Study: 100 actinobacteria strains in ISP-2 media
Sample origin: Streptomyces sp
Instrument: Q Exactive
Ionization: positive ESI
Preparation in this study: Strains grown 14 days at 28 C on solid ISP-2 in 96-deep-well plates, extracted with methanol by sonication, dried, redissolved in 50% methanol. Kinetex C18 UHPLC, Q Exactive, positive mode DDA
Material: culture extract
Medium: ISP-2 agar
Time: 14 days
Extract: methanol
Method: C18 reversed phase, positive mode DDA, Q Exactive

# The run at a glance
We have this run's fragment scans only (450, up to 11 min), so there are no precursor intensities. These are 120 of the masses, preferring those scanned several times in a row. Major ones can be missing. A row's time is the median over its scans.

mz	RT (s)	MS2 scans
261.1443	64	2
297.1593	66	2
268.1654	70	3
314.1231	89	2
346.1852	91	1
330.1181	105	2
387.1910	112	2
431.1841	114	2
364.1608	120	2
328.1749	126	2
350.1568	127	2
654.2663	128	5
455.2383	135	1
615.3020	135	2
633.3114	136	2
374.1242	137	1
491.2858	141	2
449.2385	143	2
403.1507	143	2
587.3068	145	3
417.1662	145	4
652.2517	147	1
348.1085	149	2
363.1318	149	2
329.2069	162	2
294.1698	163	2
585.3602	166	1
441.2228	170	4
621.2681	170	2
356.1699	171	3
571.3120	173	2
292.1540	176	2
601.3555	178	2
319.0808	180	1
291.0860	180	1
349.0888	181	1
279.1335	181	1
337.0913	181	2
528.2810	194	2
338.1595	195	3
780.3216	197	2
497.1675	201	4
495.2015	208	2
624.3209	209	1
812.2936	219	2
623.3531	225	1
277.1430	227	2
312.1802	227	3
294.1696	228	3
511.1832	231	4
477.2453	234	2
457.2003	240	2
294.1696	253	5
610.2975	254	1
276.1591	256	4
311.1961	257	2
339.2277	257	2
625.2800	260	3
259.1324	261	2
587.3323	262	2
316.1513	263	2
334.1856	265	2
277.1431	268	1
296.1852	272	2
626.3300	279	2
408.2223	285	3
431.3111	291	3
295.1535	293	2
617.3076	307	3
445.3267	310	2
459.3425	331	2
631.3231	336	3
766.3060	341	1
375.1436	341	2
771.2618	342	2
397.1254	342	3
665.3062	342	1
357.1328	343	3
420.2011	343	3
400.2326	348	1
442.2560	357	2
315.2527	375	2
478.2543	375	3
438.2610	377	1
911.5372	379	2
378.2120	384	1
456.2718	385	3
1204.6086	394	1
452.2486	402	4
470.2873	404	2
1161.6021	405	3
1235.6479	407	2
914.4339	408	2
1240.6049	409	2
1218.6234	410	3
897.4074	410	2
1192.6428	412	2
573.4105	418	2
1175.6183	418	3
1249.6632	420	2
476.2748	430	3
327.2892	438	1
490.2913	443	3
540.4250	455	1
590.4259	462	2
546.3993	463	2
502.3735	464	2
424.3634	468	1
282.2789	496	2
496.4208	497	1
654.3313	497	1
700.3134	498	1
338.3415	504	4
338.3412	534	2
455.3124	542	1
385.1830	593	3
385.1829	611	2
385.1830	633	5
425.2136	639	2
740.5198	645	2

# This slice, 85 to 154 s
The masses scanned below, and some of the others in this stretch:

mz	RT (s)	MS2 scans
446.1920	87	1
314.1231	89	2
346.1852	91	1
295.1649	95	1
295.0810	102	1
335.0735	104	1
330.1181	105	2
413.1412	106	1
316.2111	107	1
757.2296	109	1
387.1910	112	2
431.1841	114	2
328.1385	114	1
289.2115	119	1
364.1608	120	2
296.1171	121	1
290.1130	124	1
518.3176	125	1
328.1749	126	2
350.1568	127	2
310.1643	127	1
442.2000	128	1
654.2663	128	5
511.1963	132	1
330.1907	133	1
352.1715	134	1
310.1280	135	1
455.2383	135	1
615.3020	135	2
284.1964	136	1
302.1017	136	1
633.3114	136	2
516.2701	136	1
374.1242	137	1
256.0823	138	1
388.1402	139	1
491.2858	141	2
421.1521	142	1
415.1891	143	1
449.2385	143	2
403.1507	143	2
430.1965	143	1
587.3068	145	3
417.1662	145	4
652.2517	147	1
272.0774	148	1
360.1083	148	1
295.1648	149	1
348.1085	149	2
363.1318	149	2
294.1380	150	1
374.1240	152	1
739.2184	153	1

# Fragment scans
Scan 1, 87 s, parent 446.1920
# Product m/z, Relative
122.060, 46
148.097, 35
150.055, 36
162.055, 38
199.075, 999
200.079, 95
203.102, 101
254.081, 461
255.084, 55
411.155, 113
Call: Tentative formulas, best first: C22H28N3O7+ 0.77. Top candidate: [M+H]+ of C22H27N3O7. If C22H28N3O7+: assigned product ions: 411.155 C22H23N2O6+, 254.081 C15H12NO3+, 203.102 C8H15N2O4+, 199.075 C13H11O2+, 122.060 C7H8NO+. Losses from the precursor: H2O + NH3 to 411.155.

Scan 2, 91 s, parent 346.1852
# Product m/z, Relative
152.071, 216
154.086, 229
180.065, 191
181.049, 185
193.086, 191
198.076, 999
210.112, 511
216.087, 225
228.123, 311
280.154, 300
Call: C16H28NO7+; most likely C16H27NO7 as [M+H]+. No structure assigned. Confidence 0.83.
Annotated peaks: 280.154 C15H22NO4+; 228.123 C11H18NO4+ (loss of C5H10O3); 216.087 C9H14NO5+ (loss of C7H14O2); 210.112 C11H16NO3+ (loss of C5H12O4); 198.076 C9H12NO4+ (loss of C7H16O3); 181.049 C9H9O4+; 180.065 C9H10NO3+; 154.086 C8H12NO2+ (loss of C8H16O5); 152.071 C8H10NO2+ (loss of C8H18O5)

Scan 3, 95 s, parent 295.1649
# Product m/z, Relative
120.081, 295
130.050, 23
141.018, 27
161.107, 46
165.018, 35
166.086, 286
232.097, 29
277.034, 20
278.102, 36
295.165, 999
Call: C15H23N2O4+; most likely C15H22N2O4 as [M+H]+. No structure assigned. Confidence 0.73.
Annotated peaks: 295.165 C15H23N2O4+ precursor; 232.097 C13H14NO3+; 166.086 C9H12NO2+ (loss of C6H11NO2); 165.018 C8H5O4+ (loss of C7H18N2); 161.107 C10H13N2+ (loss of C5H10O4); 141.018 C6H5O4+ (loss of C9H18N2); 130.050 C5H8NO3+ (loss of C10H15NO); 120.081 C8H10N+ (loss of C7H13NO4)

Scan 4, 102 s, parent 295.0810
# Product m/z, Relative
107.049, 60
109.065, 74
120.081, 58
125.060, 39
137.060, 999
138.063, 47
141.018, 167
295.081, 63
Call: Ion formula probably C14H15O7+. Confidence 0.56.
Annotated peaks: 295.081 C14H15O7+ precursor; 141.018 C6H5O4+ (loss of C8H10O3); 137.060 C8H9O2+ (loss of C6H6O5); 109.065 C7H9O+ (loss of C7H6O6); 107.049 C7H7O+ (loss of C7H8O6)

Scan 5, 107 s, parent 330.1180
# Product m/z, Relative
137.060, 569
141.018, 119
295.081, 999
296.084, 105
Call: The ion is C14H20NO8+. Confidence 0.99.
Annotated peaks: 295.081 C14H15O7+ (loss of H2O + NH3); 141.018 C6H5O4+ (loss of C8H15NO4); 137.060 C8H9O2+ (loss of C6H11NO6)

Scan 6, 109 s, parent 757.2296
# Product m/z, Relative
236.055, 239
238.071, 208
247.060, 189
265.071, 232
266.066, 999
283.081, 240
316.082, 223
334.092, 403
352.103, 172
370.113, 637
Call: Tentative formulas, best first: C32H41N2O19+ 0.29.

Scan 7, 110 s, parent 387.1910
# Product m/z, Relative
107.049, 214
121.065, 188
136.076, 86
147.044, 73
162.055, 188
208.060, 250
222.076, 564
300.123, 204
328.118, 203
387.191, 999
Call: C21H27N2O5+; most likely C21H27N2O5 as [M]+. No structure assigned. Confidence 0.95. Likely class: Carboxylic acids and derivatives.
Chance of each structure for C21H27N2O5 [M]+: C[N+](C)(C)C(Cc1ccc(O)cc1)C(=O)NC(Cc1ccc(O)cc1)C(=O)O (in silico), p=22%; something else, p=78%
Annotated peaks: 387.191 C21H27N2O5+ precursor; 328.118 C18H18NO5+ (loss of C3H9N); 300.123 C17H18NO4+ (loss of C4H9NO); 222.076 C11H12NO4+ (loss of C10H15NO); 208.060 C10H10NO4+ (loss of C11H17NO); 162.055 C9H8NO2+; 147.044 C9H7O2+; 136.076 C8H10NO+; 121.065 C8H9O+; 107.049 C7H7O+

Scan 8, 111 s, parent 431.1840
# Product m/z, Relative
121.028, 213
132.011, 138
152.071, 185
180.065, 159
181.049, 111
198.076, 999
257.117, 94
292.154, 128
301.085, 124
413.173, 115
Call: Reads as calcium adduct ion (CaC18H34N3O4Cl+). Confidence 0.57.

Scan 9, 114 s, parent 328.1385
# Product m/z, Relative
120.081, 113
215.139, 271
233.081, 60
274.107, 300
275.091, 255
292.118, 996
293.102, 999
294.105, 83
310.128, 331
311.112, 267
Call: C15H22NO7+; most likely C15H21NO7 as [M+H]+. No structure assigned. Confidence 0.85.
Annotated peaks: 311.112 C15H19O7+ (loss of NH3); 310.128 C15H20NO6+ (loss of H2O); 293.102 C15H17O6+ (loss of H2O + NH3); 292.118 C15H18NO5+ (loss of 2 H2O); 275.091 C15H15O5+ (loss of 2 H2O + NH3); 274.107 C15H16NO4+ (loss of 3 H2O); 233.081 C13H13O4+; 120.081 C8H10N+

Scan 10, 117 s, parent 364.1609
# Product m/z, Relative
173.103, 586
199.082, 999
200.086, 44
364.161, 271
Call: C16H22N5O5+; most likely C16H21N5O5 as [M+H]+. No structure assigned. Confidence 0.88. Likely class: Carboxylic acids and derivatives.
Annotated peaks: 364.161 C16H22N5O5+ precursor; 199.082 C7H11N4O3+ (loss of C9H11NO2); 173.103 C6H13N4O2+ (loss of C10H9NO3)

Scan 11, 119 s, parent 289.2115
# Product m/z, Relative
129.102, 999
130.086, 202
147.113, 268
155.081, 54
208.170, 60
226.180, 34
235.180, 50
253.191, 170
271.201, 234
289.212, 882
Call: C14H29N2O4+; most likely C14H28N2O4 as [M+H]+. No structure assigned. Confidence 0.99.
Chance of each structure for C14H28N2O4 [M+H]+: CCCCCC(O)CC(=O)NC(CCCCN)C(=O)O (in silico), p=17%; something else, p=83%
Annotated peaks: 289.212 C14H29N2O4+ precursor; 271.201 C14H27N2O3+ (loss of H2O); 253.191 C14H25N2O2+ (loss of 2 H2O); 235.180 C14H23N2O+ (loss of 3 H2O); 208.170 C13H22NO+; 155.081 C7H11N2O2+; 147.113 C6H15N2O2+ (loss of C8H14O2); 130.086 C6H12NO2+ (loss of C8H17NO2); 129.102 C6H13N2O+ (loss of C8H16O3)

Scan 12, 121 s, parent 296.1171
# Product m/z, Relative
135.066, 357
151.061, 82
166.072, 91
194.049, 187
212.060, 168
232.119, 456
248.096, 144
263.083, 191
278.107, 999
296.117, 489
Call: C12H18N5O2S+; most likely C12H17N5O2S as [M+H]+. No structure assigned. Confidence 0.81.
Annotated peaks: 296.117 C12H18N5O2S+ precursor; 278.107 C12H16N5OS+ (loss of H2O); 263.083 C11H13N5OS+•; 248.096 C11H14N5S+ (loss of CH4O2); 232.119 C11H14N5O+ (loss of CH4OS); 212.060 C7H10N5OS+ (loss of C5H8O); 194.049 C7H8N5S+ (loss of C5H10O2); 166.072 C6H8N5O+ (loss of C6H10OS); 151.061 C6H7N4O+ (loss of C6H11NOS); 135.066 C6H7N4+ (loss of C6H11NO2S)

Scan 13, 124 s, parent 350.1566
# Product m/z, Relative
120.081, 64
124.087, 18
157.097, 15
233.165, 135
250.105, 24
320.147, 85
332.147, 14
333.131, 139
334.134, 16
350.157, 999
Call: Ion formula probably C16H25NNaO6+. Confidence 0.51.
Annotated peaks: 350.157 C16H25NNaO6+ precursor; 333.131 C16H22NaO6+ (loss of NH3); 332.147 C16H23NNaO5+ (loss of H2O); 320.147 C15H23NNaO5+ (loss of CH2O); 250.105 C11H17NNaO4+ (loss of C5H8O2); 120.081 C8H10N+

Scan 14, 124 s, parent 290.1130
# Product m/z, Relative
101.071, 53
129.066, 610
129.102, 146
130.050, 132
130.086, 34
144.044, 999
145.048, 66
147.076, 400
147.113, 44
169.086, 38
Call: C14H16N3O4+; most likely C14H15N3O4 as [M+H]+. No structure assigned. Confidence 0.99.
Chance of each structure for C14H15N3O4 [M+H]+: 5-amino-2-(1H-indole-3-carbonylamino)-5-oxopentanoic acid, NC(=O)CCC(NC(=O)c1c[nH]c2ccccc12)C(=O)O (in silico), p=15%; something else, p=85%
Annotated peaks: 147.076 C5H11N2O3+ (loss of C9H5NO); 144.044 C9H6NO+ (loss of C5H10N2O3); 130.050 C5H8NO3+ (loss of C9H8N2O); 129.066 C5H9N2O2+ (loss of C9H7NO2); 101.071 C4H9N2O+ (loss of C10H7NO3)

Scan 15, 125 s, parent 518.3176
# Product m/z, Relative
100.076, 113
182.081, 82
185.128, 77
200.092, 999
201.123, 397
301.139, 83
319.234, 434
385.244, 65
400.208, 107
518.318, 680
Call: C23H44N5O8+; most likely C23H43N5O8 as [M+H]+. No structure assigned. Confidence 0.99.
Chance of each structure for C23H43N5O8 [M+H]+: NCCCCCN(O)C(=O)CCC(=O)NCCCCCN(O)C(=O)CCC(=O)NCCCCC(=O)O (in silico), p=9%; CC(C)C(NC(=O)CCC(=O)N(O)CCCCCNC(=O)CCC(=O)N(O)CCCCCN)C(=O)O (in silico), p=8%; something else, p=83%
Annotated peaks: 518.318 C23H44N5O8+ precursor; 400.208 C18H30N3O7+ (loss of C5H14N2O); 385.244 C18H33N4O5+ (loss of C5H11NO3); 319.234 C14H31N4O4+ (loss of C9H13NO4); 301.139 C13H21N2O6+; 201.123 C9H17N2O3+; 200.092 C9H14NO4+; 185.128 C9H17N2O2+; 182.081 C9H12NO3+; 100.076 C5H10NO+

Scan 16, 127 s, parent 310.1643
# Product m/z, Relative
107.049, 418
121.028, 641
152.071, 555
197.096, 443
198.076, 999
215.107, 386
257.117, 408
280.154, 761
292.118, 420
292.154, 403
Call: The ion is C16H24NO5+. Confidence 0.92.
Annotated peaks: 292.154 C16H22NO4+ (loss of H2O); 280.154 C15H22NO4+ (loss of CH2O); 257.117 C16H17O3+ (loss of 2 H2O + NH3); 215.107 C14H15O2+; 198.076 C9H12NO4+ (loss of C7H12O); 197.096 C14H13O+; 152.071 C8H10NO2+ (loss of C8H14O3); 121.028 C7H5O2+ (loss of C9H19NO3); 107.049 C7H7O+

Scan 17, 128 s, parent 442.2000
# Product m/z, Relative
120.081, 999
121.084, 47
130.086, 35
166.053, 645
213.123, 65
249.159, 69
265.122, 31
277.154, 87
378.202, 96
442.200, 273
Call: C20H32N3O6S+; most likely C20H31N3O6S as [M+H]+. No structure assigned. Confidence 0.99.
Chance of each structure for C20H31N3O6S [M+H]+: CC(C)C(NC(=O)C(O)C(N)Cc1ccccc1)C(=O)NC(CCS(C)=O)C(=O)O (in silico), p=12%; something else, p=88%
Annotated peaks: 442.200 C20H32N3O6S+ precursor; 378.202 C19H28N3O5+ (loss of CH4OS); 277.154 C15H21N2O3+ (loss of C5H11NO3S); 249.159 C14H21N2O2+ (loss of C6H11NO4S); 213.123 C10H17N2O3+; 166.053 C5H12NO3S+; 120.081 C8H10N+

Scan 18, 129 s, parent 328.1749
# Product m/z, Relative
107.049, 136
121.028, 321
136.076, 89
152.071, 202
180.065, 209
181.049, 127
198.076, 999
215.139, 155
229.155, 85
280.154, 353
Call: Ion formula probably C16H26NO6+. Confidence 0.51.
Annotated peaks: 280.154 C15H22NO4+ (loss of CH4O2); 198.076 C9H12NO4+ (loss of C7H14O2); 181.049 C9H9O4+ (loss of C7H17NO2); 180.065 C9H10NO3+ (loss of C7H16O3); 152.071 C8H10NO2+ (loss of C8H16O4); 136.076 C8H10NO+ (loss of C8H16O5); 121.028 C7H5O2+; 107.049 C7H7O+

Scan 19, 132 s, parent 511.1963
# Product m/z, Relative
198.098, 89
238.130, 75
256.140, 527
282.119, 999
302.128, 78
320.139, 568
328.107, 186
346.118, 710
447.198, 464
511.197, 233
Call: No annotation.

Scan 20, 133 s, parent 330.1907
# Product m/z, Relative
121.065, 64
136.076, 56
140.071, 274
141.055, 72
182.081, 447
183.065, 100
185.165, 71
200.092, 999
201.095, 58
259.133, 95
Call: The ion is C16H28NO6+. Confidence 0.94.
Annotated peaks: 259.133 C16H19O3+; 200.092 C9H14NO4+ (loss of C7H14O2); 183.065 C9H11O4+ (loss of C7H17NO2); 182.081 C9H12NO3+ (loss of C7H16O3); 141.055 C7H9O3+ (loss of C9H19NO3); 140.071 C7H10NO2+ (loss of C9H18O4); 136.076 C8H10NO+ (loss of C8H18O5); 121.065 C8H9O+

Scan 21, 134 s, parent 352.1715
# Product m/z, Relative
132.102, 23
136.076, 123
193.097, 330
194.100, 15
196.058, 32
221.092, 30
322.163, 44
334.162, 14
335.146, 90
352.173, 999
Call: Ion formula probably C16H27NNaO6+. This ion alone may not settle the call.

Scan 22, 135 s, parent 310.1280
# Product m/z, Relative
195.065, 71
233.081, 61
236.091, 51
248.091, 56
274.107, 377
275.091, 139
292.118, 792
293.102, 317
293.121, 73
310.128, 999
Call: C15H20NO6+; most likely C15H19NO6 as [M+H]+. No structure assigned. Confidence 0.98.
Annotated peaks: 310.128 C15H20NO6+ precursor; 293.102 C15H17O6+ (loss of NH3); 292.118 C15H18NO5+ (loss of H2O); 275.091 C15H15O5+ (loss of H2O + NH3); 274.107 C15H16NO4+ (loss of 2 H2O); 248.091 C13H14NO4+ (loss of C2H6O2); 236.091 C12H14NO4+ (loss of C3H6O2); 233.081 C13H13O4+ (loss of C2H7NO2); 195.065 C10H11O4+ (loss of C5H9NO2)

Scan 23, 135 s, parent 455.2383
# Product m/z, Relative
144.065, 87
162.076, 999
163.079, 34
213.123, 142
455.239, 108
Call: Tentative formulas, best first: C22H35N2O8+ 0.59. If C22H35N2O8+: fragment formulas: 213.123 C10H17N2O3+, 162.076 C6H12NO4+, 144.065 C6H10NO3+.

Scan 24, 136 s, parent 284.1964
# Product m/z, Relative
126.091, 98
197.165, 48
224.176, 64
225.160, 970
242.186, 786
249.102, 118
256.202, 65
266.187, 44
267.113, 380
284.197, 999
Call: C14H26N3O3+; most likely C14H25N3O3 as [M+H]+. No structure assigned. Confidence 0.70.
Chance of each structure for C14H25N3O3 [M+H]+: CC(=O)NCCCCC1NC(=O)C(CC(C)C)NC1=O (in silico), p=13%; something else, p=87%
Annotated peaks: 284.197 C14H26N3O3+ precursor; 266.187 C14H24N3O2+ (loss of H2O); 256.202 C13H26N3O2+ (loss of CO); 242.186 C12H24N3O2+ (loss of C2H2O); 225.160 C12H21N2O2+ (loss of C2H5NO); 224.176 C12H22N3O+ (loss of C2H4O2); 197.165 C11H21N2O+ (loss of C3H5NO2); 126.091 C7H12NO+ (loss of C7H14N2O2)

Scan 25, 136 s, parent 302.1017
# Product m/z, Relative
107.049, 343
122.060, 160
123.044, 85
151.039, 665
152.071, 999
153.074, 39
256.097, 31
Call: C16H16NO5+; most likely C16H15NO5 as [M+H]+. No structure assigned. Confidence 0.99.
Chance of each structure for C16H15NO5 [M+H]+: O=C(Cc1ccc(O)cc1)NC(C(=O)O)c1ccc(O)cc1 (in silico), p=19%; something else, p=81%
Annotated peaks: 152.071 C8H10NO2+ (loss of C8H6O3); 151.039 C8H7O3+ (loss of C8H9NO2); 123.044 C7H7O2+ (loss of C9H9NO3); 122.060 C7H8NO+ (loss of C9H8O4); 107.049 C7H7O+ (loss of C9H9NO4)

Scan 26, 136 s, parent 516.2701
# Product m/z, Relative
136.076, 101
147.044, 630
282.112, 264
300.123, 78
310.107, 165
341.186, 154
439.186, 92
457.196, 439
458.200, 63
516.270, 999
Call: C27H38N3O7+; most likely C27H37N3O7 as [M+H]+. No structure assigned. Confidence 0.84.
Annotated peaks: 516.270 C27H38N3O7+ precursor; 457.196 C24H29N2O7+ (loss of C3H9N); 439.186 C24H27N2O6+; 341.186 C20H25N2O3+ (loss of C7H13NO4); 310.107 C18H16NO4+; 300.123 C17H18NO4+; 282.112 C17H16NO3+; 147.044 C9H7O2+; 136.076 C8H10NO+

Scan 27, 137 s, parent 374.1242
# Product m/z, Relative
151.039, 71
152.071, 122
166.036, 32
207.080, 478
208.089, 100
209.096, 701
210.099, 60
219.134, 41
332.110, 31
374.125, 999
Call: Ion formula probably C20H16N5O3+. This ion alone may not settle the call. Confidence 0.55.
Annotated peaks: 374.125 C20H16N5O3+ precursor; 209.096 C15H13O+ (loss of C5H3N5O2); 208.089 C15H12O+•; 207.080 C15H11O+ (loss of C5H5N5O2); 166.036 C5H4N5O2+; 152.071 C8H10NO2+; 151.039 C8H7O3+

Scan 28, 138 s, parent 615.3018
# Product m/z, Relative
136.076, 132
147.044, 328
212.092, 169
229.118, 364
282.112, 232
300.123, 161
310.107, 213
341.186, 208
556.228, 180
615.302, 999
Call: Ion formula probably C31H43N4O9+. Confidence 0.88.
Annotated peaks: 615.302 C31H43N4O9+ precursor; 556.228 C28H34N3O9+ (loss of C3H9N); 341.186 C20H25N2O3+; 310.107 C18H16NO4+; 300.123 C17H18NO4+; 282.112 C17H16NO3+; 229.118 C10H17N2O4+; 212.092 C10H14NO4+; 147.044 C9H7O2+; 136.076 C8H10NO+

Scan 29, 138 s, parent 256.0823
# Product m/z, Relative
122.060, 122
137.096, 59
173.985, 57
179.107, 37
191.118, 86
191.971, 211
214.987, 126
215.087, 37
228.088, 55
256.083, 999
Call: Ion formula probably C11H14NO6+. The call may need more than this one scan.

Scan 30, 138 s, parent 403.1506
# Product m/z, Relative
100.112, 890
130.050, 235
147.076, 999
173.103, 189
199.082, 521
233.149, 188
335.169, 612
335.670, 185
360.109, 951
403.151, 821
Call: Low-mass fragments fit 173.103 C6H13N4O2+, 147.076 C5H11N2O3+, 130.050 C5H8NO3+, 100.112 C6H14N+.

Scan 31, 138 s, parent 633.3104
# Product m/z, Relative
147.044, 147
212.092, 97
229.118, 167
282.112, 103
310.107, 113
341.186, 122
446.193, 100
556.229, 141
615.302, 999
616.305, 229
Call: Ion formula probably C31H45N4O10+. Confidence 0.70.
Annotated peaks: 615.302 C31H43N4O9+ (loss of H2O); 556.229 C28H34N3O9+; 446.193 C22H28N3O7+ (loss of C9H17NO3); 341.186 C20H25N2O3+; 310.107 C18H16NO4+; 282.112 C17H16NO3+; 229.118 C10H17N2O4+; 212.092 C10H14NO4+; 147.044 C9H7O2+

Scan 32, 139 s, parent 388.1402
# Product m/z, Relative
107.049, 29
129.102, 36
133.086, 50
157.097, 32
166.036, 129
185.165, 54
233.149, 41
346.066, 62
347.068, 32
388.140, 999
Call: Low-mass fragments fit 129.102 C6H13N2O+.

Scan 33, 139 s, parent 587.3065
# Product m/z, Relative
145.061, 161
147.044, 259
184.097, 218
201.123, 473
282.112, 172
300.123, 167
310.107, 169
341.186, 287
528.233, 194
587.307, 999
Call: The ion is C30H43N4O8+. Confidence 0.91.
Annotated peaks: 587.307 C30H43N4O8+ precursor; 528.233 C27H34N3O8+ (loss of C3H9N); 341.186 C20H25N2O3+; 310.107 C18H16NO4+; 300.123 C17H18NO4+; 282.112 C17H16NO3+; 201.123 C9H17N2O3+; 184.097 C9H14NO3+; 147.044 C9H7O2+; 145.061 C5H9N2O3+

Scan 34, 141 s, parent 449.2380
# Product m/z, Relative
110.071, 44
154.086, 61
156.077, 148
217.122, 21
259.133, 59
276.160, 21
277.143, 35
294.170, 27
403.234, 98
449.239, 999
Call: Ion formula probably C22H33N4O6+. Confidence 0.65.
Annotated peaks: 449.239 C22H33N4O6+ precursor; 403.234 C21H31N4O4+ (loss of CH2O2); 294.170 C16H24NO4+ (loss of C6H9N3O2); 277.143 C16H21O4+ (loss of C6H12N4O2); 276.160 C16H22NO3+ (loss of C6H11N3O3); 259.133 C16H19O3+ (loss of C6H14N4O3); 217.122 C14H17O2+; 156.077 C6H10N3O2+; 154.086 C8H12NO2+; 110.071 C5H8N3+

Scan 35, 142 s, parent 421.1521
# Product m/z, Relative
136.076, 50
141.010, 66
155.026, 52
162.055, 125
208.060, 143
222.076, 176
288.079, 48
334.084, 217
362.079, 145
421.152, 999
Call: C21H26ClN2O5+; most likely C21H25ClN2O5 as [M+H]+. No structure assigned. Confidence 0.75.
Annotated peaks: 421.152 C21H26ClN2O5+ precursor; 362.079 C18H17ClNO5+ (loss of C3H9N); 334.084 C17H17ClNO4+ (loss of C4H9NO); 288.079 C16H15ClNO2+ (loss of C5H11NO3); 222.076 C11H12NO4+ (loss of C10H14ClNO); 208.060 C10H10NO4+; 162.055 C9H8NO2+; 155.026 C8H8ClO+; 141.010 C7H6ClO+; 136.076 C8H10NO+

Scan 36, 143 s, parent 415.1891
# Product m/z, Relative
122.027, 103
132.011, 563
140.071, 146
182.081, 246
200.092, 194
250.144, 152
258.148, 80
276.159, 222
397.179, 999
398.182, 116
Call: C19H31N2O6S+; most likely C19H30N2O6S as [M+H]+. No structure assigned. Confidence 0.99. Likely class: Carboxylic acids and derivatives.
Annotated peaks: 397.179 C19H29N2O5S+ (loss of H2O); 276.159 C16H22NO3+ (loss of C3H9NO3S); 258.148 C16H20NO2+; 250.144 C14H20NO3+ (loss of C5H11NO3S); 200.092 C9H14NO4+; 182.081 C9H12NO3+; 140.071 C7H10NO2+; 132.011 C4H6NO2S+; 122.027 C3H8NO2S+

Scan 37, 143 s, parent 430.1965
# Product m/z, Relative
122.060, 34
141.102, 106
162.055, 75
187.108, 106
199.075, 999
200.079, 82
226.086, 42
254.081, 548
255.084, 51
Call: Ion formula probably C22H28N3O6+. This scan alone may not settle the call. Confidence 0.70.
Annotated peaks: 254.081 C15H12NO3+ (loss of C7H16N2O3); 226.086 C14H12NO2+; 199.075 C13H11O2+; 187.108 C8H15N2O3+; 162.055 C9H8NO2+; 141.102 C7H13N2O+

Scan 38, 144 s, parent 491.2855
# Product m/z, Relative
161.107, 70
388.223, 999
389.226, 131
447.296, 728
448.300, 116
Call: Losses from the precursor: CO2 to 447.296. Low-mass fragments fit 161.107 C10H13N2+.

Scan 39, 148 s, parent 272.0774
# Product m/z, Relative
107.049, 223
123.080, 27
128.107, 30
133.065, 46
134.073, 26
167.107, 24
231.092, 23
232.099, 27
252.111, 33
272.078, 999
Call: Tentative formulas, best first: C12H18NO2S2+ 0.13; C11H14NO7+ 0.09. Low-mass fragments fit 107.049 C7H7O+.

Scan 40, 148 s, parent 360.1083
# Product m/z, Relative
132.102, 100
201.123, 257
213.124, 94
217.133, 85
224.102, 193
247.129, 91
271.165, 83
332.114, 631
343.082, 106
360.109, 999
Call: Losses from the precursor: NH3 to 343.082, CO to 332.114. Low-mass fragments fit 132.102 C6H14NO2+.

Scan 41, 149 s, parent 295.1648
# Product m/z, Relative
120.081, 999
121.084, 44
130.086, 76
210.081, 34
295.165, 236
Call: [M+H]+ of C15H22N2O4, probably CC(C)C(NC(=O)C(O)C(N)Cc1ccccc1)C(=O)O. Confidence 0.72.
Chance of each structure for C15H22N2O4 [M+H]+: CC(C)C(NC(=O)C(O)C(N)Cc1ccccc1)C(=O)O, p=72%; something else, p=28%
Annotated peaks: 295.165 C15H23N2O4+ precursor; 130.086 C6H12NO2+ (loss of C9H11NO2); 120.081 C8H10N+ from *C(N)Cc1ccccc1

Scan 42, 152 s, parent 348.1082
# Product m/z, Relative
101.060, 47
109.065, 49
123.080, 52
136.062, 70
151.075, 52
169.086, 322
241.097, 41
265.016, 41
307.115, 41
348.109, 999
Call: Low-mass fragments fit 109.065 C7H9O+.

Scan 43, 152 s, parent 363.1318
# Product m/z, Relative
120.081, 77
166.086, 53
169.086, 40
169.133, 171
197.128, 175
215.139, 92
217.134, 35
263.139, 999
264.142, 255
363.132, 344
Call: Ion formula probably C19H20N2NaO4+. This ion alone may not settle the call.

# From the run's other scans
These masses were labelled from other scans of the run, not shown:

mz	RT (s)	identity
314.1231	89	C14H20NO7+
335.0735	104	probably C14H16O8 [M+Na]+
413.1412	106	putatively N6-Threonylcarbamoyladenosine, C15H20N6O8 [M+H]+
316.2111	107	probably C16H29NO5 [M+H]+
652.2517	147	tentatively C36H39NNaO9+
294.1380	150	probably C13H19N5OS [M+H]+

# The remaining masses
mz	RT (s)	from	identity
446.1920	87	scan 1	unassigned
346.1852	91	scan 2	probably C16H27NO7 [M+H]+
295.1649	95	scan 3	probably C15H22N2O4 [M+H]+
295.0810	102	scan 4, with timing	probably [M+H-H2O]+ of the molecule that gives 335.0735 (C14H16O8)
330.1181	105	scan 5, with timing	probably [M+NH4]+ of the molecule that gives 335.0735 (C14H16O8)
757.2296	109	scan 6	unassigned
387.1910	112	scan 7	probably C21H27N2O5 [M]+
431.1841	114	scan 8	probably a calcium adduct ion
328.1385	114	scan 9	probably C15H21NO7 [M+H]+
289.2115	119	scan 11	probably C14H28N2O4 [M+H]+
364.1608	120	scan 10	probably C16H21N5O5 [M+H]+
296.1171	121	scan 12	probably C12H17N5O2S [M+H]+
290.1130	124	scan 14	probably C14H15N3O4 [M+H]+
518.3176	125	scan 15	probably C23H43N5O8 [M+H]+
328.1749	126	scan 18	tentatively C16H26NO6+
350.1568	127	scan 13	tentatively C16H25NNaO6+
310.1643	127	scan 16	C16H24NO5+
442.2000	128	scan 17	probably C20H31N3O6S [M+H]+
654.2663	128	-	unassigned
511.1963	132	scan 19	unassigned
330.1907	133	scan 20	C16H28NO6+
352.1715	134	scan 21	tentatively C16H27NNaO6+
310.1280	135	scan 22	probably C15H19NO6 [M+H]+
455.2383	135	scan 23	unassigned
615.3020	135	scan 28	tentatively C31H43N4O9+
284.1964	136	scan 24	probably C14H25N3O3 [M+H]+
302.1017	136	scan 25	probably C16H15NO5 [M+H]+
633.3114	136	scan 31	tentatively C31H45N4O10+
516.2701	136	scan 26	probably C27H37N3O7 [M+H]+
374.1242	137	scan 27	tentatively C20H16N5O3+
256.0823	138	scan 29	tentatively C11H14NO6+
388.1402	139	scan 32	unassigned
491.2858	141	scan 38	unassigned
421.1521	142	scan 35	probably C21H25ClN2O5 [M+H]+
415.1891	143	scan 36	probably C19H30N2O6S [M+H]+
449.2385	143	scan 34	tentatively C22H33N4O6+
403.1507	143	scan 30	unassigned
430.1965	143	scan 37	tentatively C22H28N3O6+
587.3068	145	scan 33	C30H43N4O8+
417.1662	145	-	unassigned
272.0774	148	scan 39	unassigned
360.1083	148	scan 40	unassigned
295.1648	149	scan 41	likely CC(C)C(NC(=O)C(O)C(N)Cc1ccccc1)C(=O)O, C15H22N2O4 [M+H]+
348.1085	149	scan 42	unassigned
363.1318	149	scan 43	tentatively C19H20N2NaO4+
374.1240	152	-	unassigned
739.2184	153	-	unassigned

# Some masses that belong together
- At 104 s, 3 masses probably come from one molecule, C14H16O8: 335.0735 [M+Na]+, 330.1181 [M+NH4]+ and 295.0810 [M+H-H2O]+.